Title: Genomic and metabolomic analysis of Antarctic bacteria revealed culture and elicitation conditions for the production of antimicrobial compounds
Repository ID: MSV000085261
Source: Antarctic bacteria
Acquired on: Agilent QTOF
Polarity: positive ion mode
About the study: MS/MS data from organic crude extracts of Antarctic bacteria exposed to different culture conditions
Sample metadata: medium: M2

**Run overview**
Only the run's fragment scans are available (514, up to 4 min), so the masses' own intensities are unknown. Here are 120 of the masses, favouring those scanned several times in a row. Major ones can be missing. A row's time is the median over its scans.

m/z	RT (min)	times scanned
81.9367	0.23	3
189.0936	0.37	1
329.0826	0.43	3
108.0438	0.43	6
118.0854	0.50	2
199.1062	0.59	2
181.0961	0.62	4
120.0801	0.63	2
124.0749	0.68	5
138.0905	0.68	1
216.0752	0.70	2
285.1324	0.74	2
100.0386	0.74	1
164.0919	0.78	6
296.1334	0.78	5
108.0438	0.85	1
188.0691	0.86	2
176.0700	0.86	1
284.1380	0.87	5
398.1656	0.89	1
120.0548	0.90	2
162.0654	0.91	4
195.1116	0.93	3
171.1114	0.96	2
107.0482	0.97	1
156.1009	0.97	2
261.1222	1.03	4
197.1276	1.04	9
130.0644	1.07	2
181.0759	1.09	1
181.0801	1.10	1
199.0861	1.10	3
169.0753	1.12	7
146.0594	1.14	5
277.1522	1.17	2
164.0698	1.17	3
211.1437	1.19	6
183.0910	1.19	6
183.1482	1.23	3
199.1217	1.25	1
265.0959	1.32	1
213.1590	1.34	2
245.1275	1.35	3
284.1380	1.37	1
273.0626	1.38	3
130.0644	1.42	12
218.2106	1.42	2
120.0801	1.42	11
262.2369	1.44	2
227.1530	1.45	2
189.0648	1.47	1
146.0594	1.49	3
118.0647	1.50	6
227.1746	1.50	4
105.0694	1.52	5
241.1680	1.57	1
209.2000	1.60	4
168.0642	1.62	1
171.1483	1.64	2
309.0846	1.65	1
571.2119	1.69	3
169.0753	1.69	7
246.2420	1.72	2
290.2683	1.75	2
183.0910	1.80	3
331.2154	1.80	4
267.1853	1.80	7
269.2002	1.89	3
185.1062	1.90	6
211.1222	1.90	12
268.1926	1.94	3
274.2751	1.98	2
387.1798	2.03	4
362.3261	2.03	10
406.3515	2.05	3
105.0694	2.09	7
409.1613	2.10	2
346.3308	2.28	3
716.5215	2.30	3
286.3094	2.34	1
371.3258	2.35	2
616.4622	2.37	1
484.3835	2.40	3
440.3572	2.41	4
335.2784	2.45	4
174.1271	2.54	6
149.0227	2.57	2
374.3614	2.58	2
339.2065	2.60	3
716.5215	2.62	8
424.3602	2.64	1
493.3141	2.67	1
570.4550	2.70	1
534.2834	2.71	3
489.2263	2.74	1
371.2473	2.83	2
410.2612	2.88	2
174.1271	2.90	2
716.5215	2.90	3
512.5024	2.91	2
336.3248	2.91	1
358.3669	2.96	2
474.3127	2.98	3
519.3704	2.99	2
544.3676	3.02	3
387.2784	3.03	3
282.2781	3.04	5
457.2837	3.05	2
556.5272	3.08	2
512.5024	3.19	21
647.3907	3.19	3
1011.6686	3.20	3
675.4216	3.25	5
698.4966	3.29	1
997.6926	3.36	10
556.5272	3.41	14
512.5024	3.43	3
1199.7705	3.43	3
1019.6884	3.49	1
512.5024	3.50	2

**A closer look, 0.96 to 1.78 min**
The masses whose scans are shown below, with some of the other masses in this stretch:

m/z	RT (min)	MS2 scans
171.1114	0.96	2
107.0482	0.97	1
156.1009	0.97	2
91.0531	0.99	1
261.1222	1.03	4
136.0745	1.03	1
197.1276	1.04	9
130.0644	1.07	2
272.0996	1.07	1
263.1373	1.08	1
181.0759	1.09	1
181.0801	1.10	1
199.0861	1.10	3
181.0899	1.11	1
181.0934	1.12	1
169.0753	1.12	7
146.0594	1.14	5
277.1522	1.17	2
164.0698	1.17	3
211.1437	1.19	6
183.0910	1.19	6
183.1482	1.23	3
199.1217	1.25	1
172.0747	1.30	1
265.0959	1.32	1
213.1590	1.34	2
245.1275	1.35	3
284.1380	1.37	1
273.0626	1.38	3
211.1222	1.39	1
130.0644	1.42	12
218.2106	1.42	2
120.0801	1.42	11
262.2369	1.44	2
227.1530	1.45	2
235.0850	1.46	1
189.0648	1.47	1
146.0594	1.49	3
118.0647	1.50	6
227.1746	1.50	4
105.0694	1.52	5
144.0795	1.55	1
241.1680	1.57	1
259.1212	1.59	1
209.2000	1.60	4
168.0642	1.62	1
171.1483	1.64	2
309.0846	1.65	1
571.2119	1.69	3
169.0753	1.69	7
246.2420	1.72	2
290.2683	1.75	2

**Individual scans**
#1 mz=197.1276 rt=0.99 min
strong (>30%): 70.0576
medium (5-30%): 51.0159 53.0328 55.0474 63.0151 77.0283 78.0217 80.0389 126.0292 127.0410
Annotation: Best ion formula, uncertain: C10H17N2O2+. This scan alone may not settle the call. Some main peaks are unassigned, so the spectrum may be mixed.

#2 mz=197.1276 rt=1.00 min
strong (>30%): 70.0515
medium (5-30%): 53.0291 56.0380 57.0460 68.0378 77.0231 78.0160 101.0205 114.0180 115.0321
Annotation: Best ion formula, uncertain: C10H17N2O2+. Likely class: Carboxylic acids and derivatives. This scan alone may not settle the call.
Peak assignments: 57.0460: C2H5N2+ (loss of C8H12O2)
Candidates for C10H16N2O2 [M+H]+, with the chance of each: 2-(pyrrolidine-1-carbonyl)pyrrolidine-1-carbaldehyde, O=CN1CCCC1C(=O)N1CCCC1: 13% | not listed: 87%

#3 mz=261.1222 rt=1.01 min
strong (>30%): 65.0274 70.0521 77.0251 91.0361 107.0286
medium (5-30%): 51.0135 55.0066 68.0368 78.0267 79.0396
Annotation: C14H17N2O3+; most likely C14H16N2O3 as [M+H]+. No structure assigned. Likely class: Carboxylic acids and derivatives. This scan alone may not settle the call.
Peak assignments: 79.0396: C2H7O3+ (loss of C12H10N2)
Candidates for C14H16N2O3 [M+H]+, with the chance of each: cyclo(Phe-4-Hyp), O=C1C(Cc2ccccc2)N=C(O)C2CC(O)CN12: 31% | cyclo(-L-Phe-D-6-Hyp), O=C1C(Cc2ccccc2)N=C(O)C2(O)CCCN12: 6% | CC12CCC(=O)N1C(Cc1ccccc1)C(=O)N2O: 6% | O=C1NC(Cc2ccccc2)C(=O)N2CCC(O)C12: 5% | not listed: 52%

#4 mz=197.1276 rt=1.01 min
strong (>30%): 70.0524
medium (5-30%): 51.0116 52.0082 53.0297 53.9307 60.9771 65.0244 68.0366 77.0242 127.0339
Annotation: Best ion formula, uncertain: C10H17N2O2+. This scan alone may not settle the call.

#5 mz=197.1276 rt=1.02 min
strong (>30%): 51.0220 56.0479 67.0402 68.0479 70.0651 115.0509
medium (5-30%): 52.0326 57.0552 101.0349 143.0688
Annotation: C10H17N2O2+; most likely C10H16N2O2 as [M+H]+. No structure assigned. This scan alone may not settle the call.
Peak assignments: 51.0220: C4H3+ (loss of C6H14N2O2) | 56.0479: C3H6N+ (loss of C7H11NO2) | 68.0479: C4H6N+ (loss of C6H11NO2) | 70.0651: C4H8N+ (loss of C6H9NO2) | 101.0349: C3H5N2O2+ (loss of C7H12) | 115.0509: C4H7N2O2+ (loss of C6H10)

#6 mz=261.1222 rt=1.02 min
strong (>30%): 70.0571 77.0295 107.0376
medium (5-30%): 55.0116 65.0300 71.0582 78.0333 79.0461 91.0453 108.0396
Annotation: Best ion formula, uncertain: C14H17N2O3+. This scan alone may not settle the call. Some main peaks are unassigned, so the spectrum may be mixed.

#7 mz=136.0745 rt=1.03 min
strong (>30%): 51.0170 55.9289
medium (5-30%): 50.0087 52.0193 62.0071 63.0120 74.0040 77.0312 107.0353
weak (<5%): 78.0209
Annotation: Best ion formula, uncertain: C8H10NO+. This scan alone may not settle the call. Some main peaks are unassigned, so the spectrum may be mixed.

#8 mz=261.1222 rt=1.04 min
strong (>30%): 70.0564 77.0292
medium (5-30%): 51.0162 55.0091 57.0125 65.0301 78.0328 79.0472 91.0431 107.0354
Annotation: Ion formula C14H17N2O3+; adduct and structure open. This scan alone may not settle the call. Some main peaks are unassigned, so the spectrum may be mixed.

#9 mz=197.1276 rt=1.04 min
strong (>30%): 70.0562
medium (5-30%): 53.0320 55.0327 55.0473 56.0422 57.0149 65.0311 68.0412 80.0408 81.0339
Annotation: Best ion formula, uncertain: C10H17N2O2+. This scan alone may not settle the call. Some main peaks are unassigned, so the spectrum may be mixed.

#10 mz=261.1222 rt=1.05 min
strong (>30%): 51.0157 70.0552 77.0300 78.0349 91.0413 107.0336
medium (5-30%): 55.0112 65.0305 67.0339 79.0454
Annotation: Ion formula C14H17N2O3+; adduct and structure open. This scan alone may not settle the call. Some main peaks are unassigned, so the spectrum may be mixed.

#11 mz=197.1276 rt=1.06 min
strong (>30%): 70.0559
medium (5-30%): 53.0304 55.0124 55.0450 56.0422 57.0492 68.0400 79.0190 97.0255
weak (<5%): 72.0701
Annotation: Best ion formula, uncertain: C10H17N2O2+. This scan alone may not settle the call. Some main peaks are unassigned, so the spectrum may be mixed.

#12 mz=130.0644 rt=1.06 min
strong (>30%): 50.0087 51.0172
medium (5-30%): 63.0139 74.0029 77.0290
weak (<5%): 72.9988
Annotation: Best ion formula, uncertain: C9H8N+. Some main peaks are unassigned, so the spectrum may be mixed.

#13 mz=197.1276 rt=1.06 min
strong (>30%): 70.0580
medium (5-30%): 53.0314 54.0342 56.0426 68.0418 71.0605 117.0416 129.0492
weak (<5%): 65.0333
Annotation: Best ion formula, uncertain: C10H17N2O2+. This scan alone may not settle the call. Some main peaks are unassigned, so the spectrum may be mixed.

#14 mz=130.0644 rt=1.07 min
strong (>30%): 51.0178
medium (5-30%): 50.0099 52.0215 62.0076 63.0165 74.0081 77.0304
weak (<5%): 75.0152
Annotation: Best ion formula, uncertain: C9H8N+. Some main peaks are unassigned, so the spectrum may be mixed.

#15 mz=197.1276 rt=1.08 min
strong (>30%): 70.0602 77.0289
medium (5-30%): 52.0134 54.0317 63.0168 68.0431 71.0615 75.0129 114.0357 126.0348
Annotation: Best ion formula, uncertain: C10H17N2O2+. This scan alone may not settle the call. Some main peaks are unassigned, so the spectrum may be mixed.

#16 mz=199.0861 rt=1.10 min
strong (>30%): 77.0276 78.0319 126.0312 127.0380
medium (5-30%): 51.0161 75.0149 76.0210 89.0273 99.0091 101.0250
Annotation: Ion formula C12H11N2O+; adduct and structure open. This scan alone may not settle the call. Some main peaks are unassigned, so the spectrum may be mixed.

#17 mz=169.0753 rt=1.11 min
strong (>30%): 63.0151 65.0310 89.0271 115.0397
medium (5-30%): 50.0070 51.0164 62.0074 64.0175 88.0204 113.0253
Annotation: Ion formula C11H9N2+; adduct and structure open. This scan alone may not settle the call. Some main peaks are unassigned, so the spectrum may be mixed.

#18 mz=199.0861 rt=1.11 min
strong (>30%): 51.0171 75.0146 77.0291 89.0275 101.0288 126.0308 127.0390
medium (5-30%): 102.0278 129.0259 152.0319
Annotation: Ion formula C12H11N2O+; adduct and structure open. This scan alone may not settle the call. Some main peaks are unassigned, so the spectrum may be mixed.

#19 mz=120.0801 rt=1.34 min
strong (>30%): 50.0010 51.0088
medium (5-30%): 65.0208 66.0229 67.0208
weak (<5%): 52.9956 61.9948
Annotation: Ion formula C8H10N+; adduct and structure open.
Peak assignments: 50.0010: C3N+ (loss of C5H10)

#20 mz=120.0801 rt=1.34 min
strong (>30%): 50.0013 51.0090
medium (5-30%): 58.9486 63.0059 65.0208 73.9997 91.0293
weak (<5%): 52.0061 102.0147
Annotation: Ion formula C8H10N+; adduct and structure open.
Peak assignments: 50.0013: C3N+ (loss of C5H10)

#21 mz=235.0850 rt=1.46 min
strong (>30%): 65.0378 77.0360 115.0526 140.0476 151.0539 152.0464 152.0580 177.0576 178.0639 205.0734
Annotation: C15H11N2O+; most likely C15H10N2O as [M+H]+. No structure assigned. This scan alone may not settle the call.
Peak assignments: 65.0378: C5H5+ (loss of C10H6N2O) | 115.0526: C9H7+ (loss of C6H4N2O) | 140.0476: C10H6N+ (loss of C5H5NO) | 151.0539: C12H7+ (loss of C3H4N2O) | 178.0639: C13H8N+ (loss of C2H3NO) | 205.0734: C14H9N2+ (loss of CH2O)

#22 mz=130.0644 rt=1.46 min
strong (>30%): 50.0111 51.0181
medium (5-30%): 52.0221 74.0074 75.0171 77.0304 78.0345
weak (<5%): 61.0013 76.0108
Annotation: Best ion formula, uncertain: C9H8N+. Some main peaks are unassigned, so the spectrum may be mixed.

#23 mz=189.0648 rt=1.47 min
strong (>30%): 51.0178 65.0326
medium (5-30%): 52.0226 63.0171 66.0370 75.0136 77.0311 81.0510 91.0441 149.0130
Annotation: Ion formula C10H9N2O2+; adduct and structure open. This scan alone may not settle the call. Some main peaks are unassigned, so the spectrum may be mixed.

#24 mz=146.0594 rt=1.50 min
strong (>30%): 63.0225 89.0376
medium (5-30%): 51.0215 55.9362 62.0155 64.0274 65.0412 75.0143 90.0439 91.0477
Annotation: Ion formula C9H8NO+; adduct and structure open. This scan alone may not settle the call.
Peak assignments: 51.0215: C4H3+ (loss of C5H5NO) | 63.0225: C5H3+ (loss of C4H5NO) | 89.0376: C7H5+ (loss of C2H3NO)

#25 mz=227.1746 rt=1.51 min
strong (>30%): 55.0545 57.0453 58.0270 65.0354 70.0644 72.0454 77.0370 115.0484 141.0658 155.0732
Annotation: C12H23N2O2+; most likely C12H22N2O2 as [M+H]+. No structure assigned. This scan alone may not settle the call.
Peak assignments: 55.0545: C4H7+ (loss of C8H16N2O2) | 57.0453: C2H5N2+ (loss of C10H18O2) | 58.0270: C2H4NO+ (loss of C10H19NO) | 70.0644: C4H8N+ (loss of C8H15NO2) | 72.0454: C3H6NO+ (loss of C9H17NO) | 77.0370: C6H5+ | 115.0484: C4H7N2O2+ (loss of C8H16) | 141.0658: C6H9N2O2+ (loss of C6H14)
Candidates for C12H22N2O2 [M+H]+, with the chance of each: 1-N,2-N-bis(prop-2-enoxy)cyclohexane-1,2-diamine, C=CCONC1CCCCC1NOCC=C: 27% | 1-(2-aminoethylamino)-2-cyclooct-2-yn-1-yloxyethanol, NCCNC(O)COC1C#CCCCCC1: 3% | not listed: 70%

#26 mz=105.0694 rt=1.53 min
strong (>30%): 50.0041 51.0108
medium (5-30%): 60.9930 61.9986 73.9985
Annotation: Best ion formula, uncertain: C8H9+. This scan alone may not settle the call. Some main peaks are unassigned, so the spectrum may be mixed.

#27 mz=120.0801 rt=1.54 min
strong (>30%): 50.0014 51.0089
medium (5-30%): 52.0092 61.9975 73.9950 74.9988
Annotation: Ion formula C8H10N+; adduct and structure open.
Peak assignments: 50.0014: C3N+ (loss of C5H10)

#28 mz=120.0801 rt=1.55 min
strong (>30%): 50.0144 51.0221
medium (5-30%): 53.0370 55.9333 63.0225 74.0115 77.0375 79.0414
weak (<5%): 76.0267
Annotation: Ion formula C8H10N+; adduct and structure open.
Peak assignments: 51.0221: C4H3+ (loss of C4H7N) | 53.0370: C4H5+ (loss of C4H5N) | 63.0225: C5H3+ (loss of C3H7N) | 77.0375: C6H5+ (loss of C2H5N)

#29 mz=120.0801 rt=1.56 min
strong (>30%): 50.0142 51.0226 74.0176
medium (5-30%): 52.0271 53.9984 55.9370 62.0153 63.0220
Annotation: Ion formula C8H10N+; adduct and structure open.
Peak assignments: 51.0226: C4H3+ (loss of C4H7N) | 63.0220: C5H3+ (loss of C3H7N)

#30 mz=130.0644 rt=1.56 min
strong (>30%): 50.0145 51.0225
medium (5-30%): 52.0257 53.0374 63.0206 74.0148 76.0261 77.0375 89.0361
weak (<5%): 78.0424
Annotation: [M+H]+ of C9H7N. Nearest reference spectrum Quinoline, c1ccc2ncccc2c1; the fit is partial, so an isomer is as likely. Compound class: Organoheterocyclic compounds > Quinolines and derivatives.
Peak assignments: 51.0225: C4H3+ (loss of C5H5N) | 77.0375: C6H5+ (loss of C3H3N)

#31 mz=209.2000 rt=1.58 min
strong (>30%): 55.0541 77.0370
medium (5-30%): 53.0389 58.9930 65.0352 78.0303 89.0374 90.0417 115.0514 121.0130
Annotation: Ion formula C13H25N2+; adduct and structure open. This scan alone may not settle the call.
Peak assignments: 53.0389: C4H5+ (loss of C9H20N2) | 55.0541: C4H7+ (loss of C9H18N2) | 77.0370: C6H5+ | 89.0374: C7H5+

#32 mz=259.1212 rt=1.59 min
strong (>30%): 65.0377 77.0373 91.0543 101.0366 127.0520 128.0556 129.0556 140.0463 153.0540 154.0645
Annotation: Best ion formula, uncertain: C18H15N2+. Another ion of the same compound would help confirm this. Some main peaks are unassigned, so the spectrum may be mixed.

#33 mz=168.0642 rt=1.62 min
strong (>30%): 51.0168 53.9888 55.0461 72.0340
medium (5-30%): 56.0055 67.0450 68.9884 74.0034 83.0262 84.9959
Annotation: Best ion formula, uncertain: C8H10NO3+. This scan alone may not settle the call. Some main peaks are unassigned, so the spectrum may be mixed.

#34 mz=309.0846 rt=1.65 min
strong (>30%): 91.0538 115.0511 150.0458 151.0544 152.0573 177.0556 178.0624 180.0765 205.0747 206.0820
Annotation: C17H13N2O4+; most likely C17H12N2O4 as [M+H]+. No structure assigned.
Peak assignments: 91.0538: C7H7+ | 151.0544: C12H7+ (loss of C5H6N2O4) | 177.0556: C10H9O3+ (loss of C7H4N2O) | 205.0747: C14H9N2+ (loss of C3H4O4)
Candidates for C17H12N2O4 [M+H]+, with the chance of each: Flazin, O=C(O)c1cc2c([nH]c3ccccc32)c(-c2ccc(CO)o2)n1: 36% | O=C(O)C(=Cc1c[nH]c2ncccc12)c1ccc2c(c1)OCO2: 4% | not listed: 60%

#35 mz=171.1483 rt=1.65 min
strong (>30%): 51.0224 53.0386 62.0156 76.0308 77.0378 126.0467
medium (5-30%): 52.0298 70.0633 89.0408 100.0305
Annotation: Best ion formula, uncertain: C9H19N2O+. This scan alone may not settle the call.
Peak assignments: 51.0224: C4H3+ | 53.0386: C4H5+ (loss of C5H14N2O) | 70.0633: C4H8N+ (loss of C5H11NO) | 77.0378: C6H5+

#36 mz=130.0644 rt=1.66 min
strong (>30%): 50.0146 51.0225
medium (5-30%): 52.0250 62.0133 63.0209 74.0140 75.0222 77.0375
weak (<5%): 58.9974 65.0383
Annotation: [M+H]+, C9H7N, c12ccccc1nccc2, Quinoline [level 2] A positional isomer or stereoisomer could give the same spectrum. Compound class: Quinolines and derivatives.
Peak assignments: 51.0225: C4H3+ (loss of C5H5N) | 77.0375: C6H5+ phenyl

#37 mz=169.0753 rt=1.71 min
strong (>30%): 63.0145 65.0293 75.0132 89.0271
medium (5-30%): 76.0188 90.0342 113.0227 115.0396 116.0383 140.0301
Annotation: Ion formula C11H9N2+; adduct and structure open. This scan alone may not settle the call. Some main peaks are unassigned, so the spectrum may be mixed.

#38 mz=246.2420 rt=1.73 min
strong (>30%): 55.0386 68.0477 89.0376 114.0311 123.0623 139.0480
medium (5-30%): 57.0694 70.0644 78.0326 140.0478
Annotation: Best ion formula, uncertain: C14H32NO2+. Some main peaks are unassigned, so the spectrum may be mixed.

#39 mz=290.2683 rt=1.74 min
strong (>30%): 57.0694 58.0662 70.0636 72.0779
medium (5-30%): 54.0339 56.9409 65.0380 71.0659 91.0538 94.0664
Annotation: C16H36NO3+; most likely C16H35NO3 as [M+H]+. No structure assigned.
Peak assignments: 54.0339: C3H4N+ | 57.0694: C4H9+ | 58.0662: C3H8N+ | 65.0380: C5H5+ | 70.0636: C4H8N+ | 91.0538: C7H7+ | 94.0664: C6H8N+
Candidates, with the chance of each: 16-hydroxypalmitic acid, O=C(O)CCCCCCCCCCCCCCCO as [M+NH4]+: 14% | 4-[bis(2-butoxyethyl)amino]butan-1-ol, CCCCOCCN(CCCCO)CCOCCCC as [M+H]+: 4% | not listed: 82%

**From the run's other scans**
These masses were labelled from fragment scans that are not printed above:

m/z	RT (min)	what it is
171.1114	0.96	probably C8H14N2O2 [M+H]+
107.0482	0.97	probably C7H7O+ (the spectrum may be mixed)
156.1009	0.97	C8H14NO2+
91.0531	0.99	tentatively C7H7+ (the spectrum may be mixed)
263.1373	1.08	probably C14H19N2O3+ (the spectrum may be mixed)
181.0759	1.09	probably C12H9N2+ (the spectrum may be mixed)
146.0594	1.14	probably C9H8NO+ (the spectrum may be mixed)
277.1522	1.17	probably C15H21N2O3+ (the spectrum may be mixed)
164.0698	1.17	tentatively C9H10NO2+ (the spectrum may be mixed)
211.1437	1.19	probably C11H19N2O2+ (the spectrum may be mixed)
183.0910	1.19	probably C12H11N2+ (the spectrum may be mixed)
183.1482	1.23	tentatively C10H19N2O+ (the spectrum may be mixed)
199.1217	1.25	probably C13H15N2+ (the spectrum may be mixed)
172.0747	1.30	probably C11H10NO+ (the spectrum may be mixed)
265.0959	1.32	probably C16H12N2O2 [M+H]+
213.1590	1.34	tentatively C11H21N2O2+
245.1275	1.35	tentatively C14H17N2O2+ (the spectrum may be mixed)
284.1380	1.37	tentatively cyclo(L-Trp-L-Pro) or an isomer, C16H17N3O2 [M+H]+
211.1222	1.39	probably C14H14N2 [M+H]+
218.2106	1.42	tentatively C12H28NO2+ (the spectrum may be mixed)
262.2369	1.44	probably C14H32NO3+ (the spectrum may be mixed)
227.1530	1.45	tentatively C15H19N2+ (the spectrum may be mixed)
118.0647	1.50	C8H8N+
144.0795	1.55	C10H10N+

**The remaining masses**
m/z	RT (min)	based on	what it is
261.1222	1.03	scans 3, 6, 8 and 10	probably C14H16N2O3 [M+H]+
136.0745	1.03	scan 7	tentatively C8H10NO+ (the spectrum may be mixed)
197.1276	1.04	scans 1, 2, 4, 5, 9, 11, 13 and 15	probably C10H16N2O2 [M+H]+
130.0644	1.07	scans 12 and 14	tentatively C9H8N+ (the spectrum may be mixed)
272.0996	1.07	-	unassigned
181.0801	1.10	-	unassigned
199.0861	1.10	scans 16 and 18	probably C12H11N2O+ (the spectrum may be mixed)
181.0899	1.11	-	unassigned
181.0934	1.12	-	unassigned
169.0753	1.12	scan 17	probably C11H9N2+ (the spectrum may be mixed)
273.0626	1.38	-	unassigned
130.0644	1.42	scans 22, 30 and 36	putatively Quinoline, C9H7N [M+H]+
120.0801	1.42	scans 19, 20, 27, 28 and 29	C8H10N+
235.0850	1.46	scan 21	probably C15H10N2O [M+H]+
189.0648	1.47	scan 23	probably C10H9N2O2+ (the spectrum may be mixed)
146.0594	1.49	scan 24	probably C9H8NO+
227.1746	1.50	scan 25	probably C12H22N2O2 [M+H]+
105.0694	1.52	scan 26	tentatively C8H9+ (the spectrum may be mixed)
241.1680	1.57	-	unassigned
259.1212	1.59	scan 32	tentatively C18H15N2+ (the spectrum may be mixed)
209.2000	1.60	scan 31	probably C13H25N2+
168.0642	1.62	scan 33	tentatively C8H10NO3+ (the spectrum may be mixed)
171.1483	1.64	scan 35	tentatively C9H19N2O+
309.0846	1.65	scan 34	probably C17H12N2O4 [M+H]+
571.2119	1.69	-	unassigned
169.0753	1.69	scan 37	probably C11H9N2+ (the spectrum may be mixed)
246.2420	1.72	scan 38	tentatively C14H32NO2+ (the spectrum may be mixed)
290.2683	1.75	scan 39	probably C16H35NO3 [M+H]+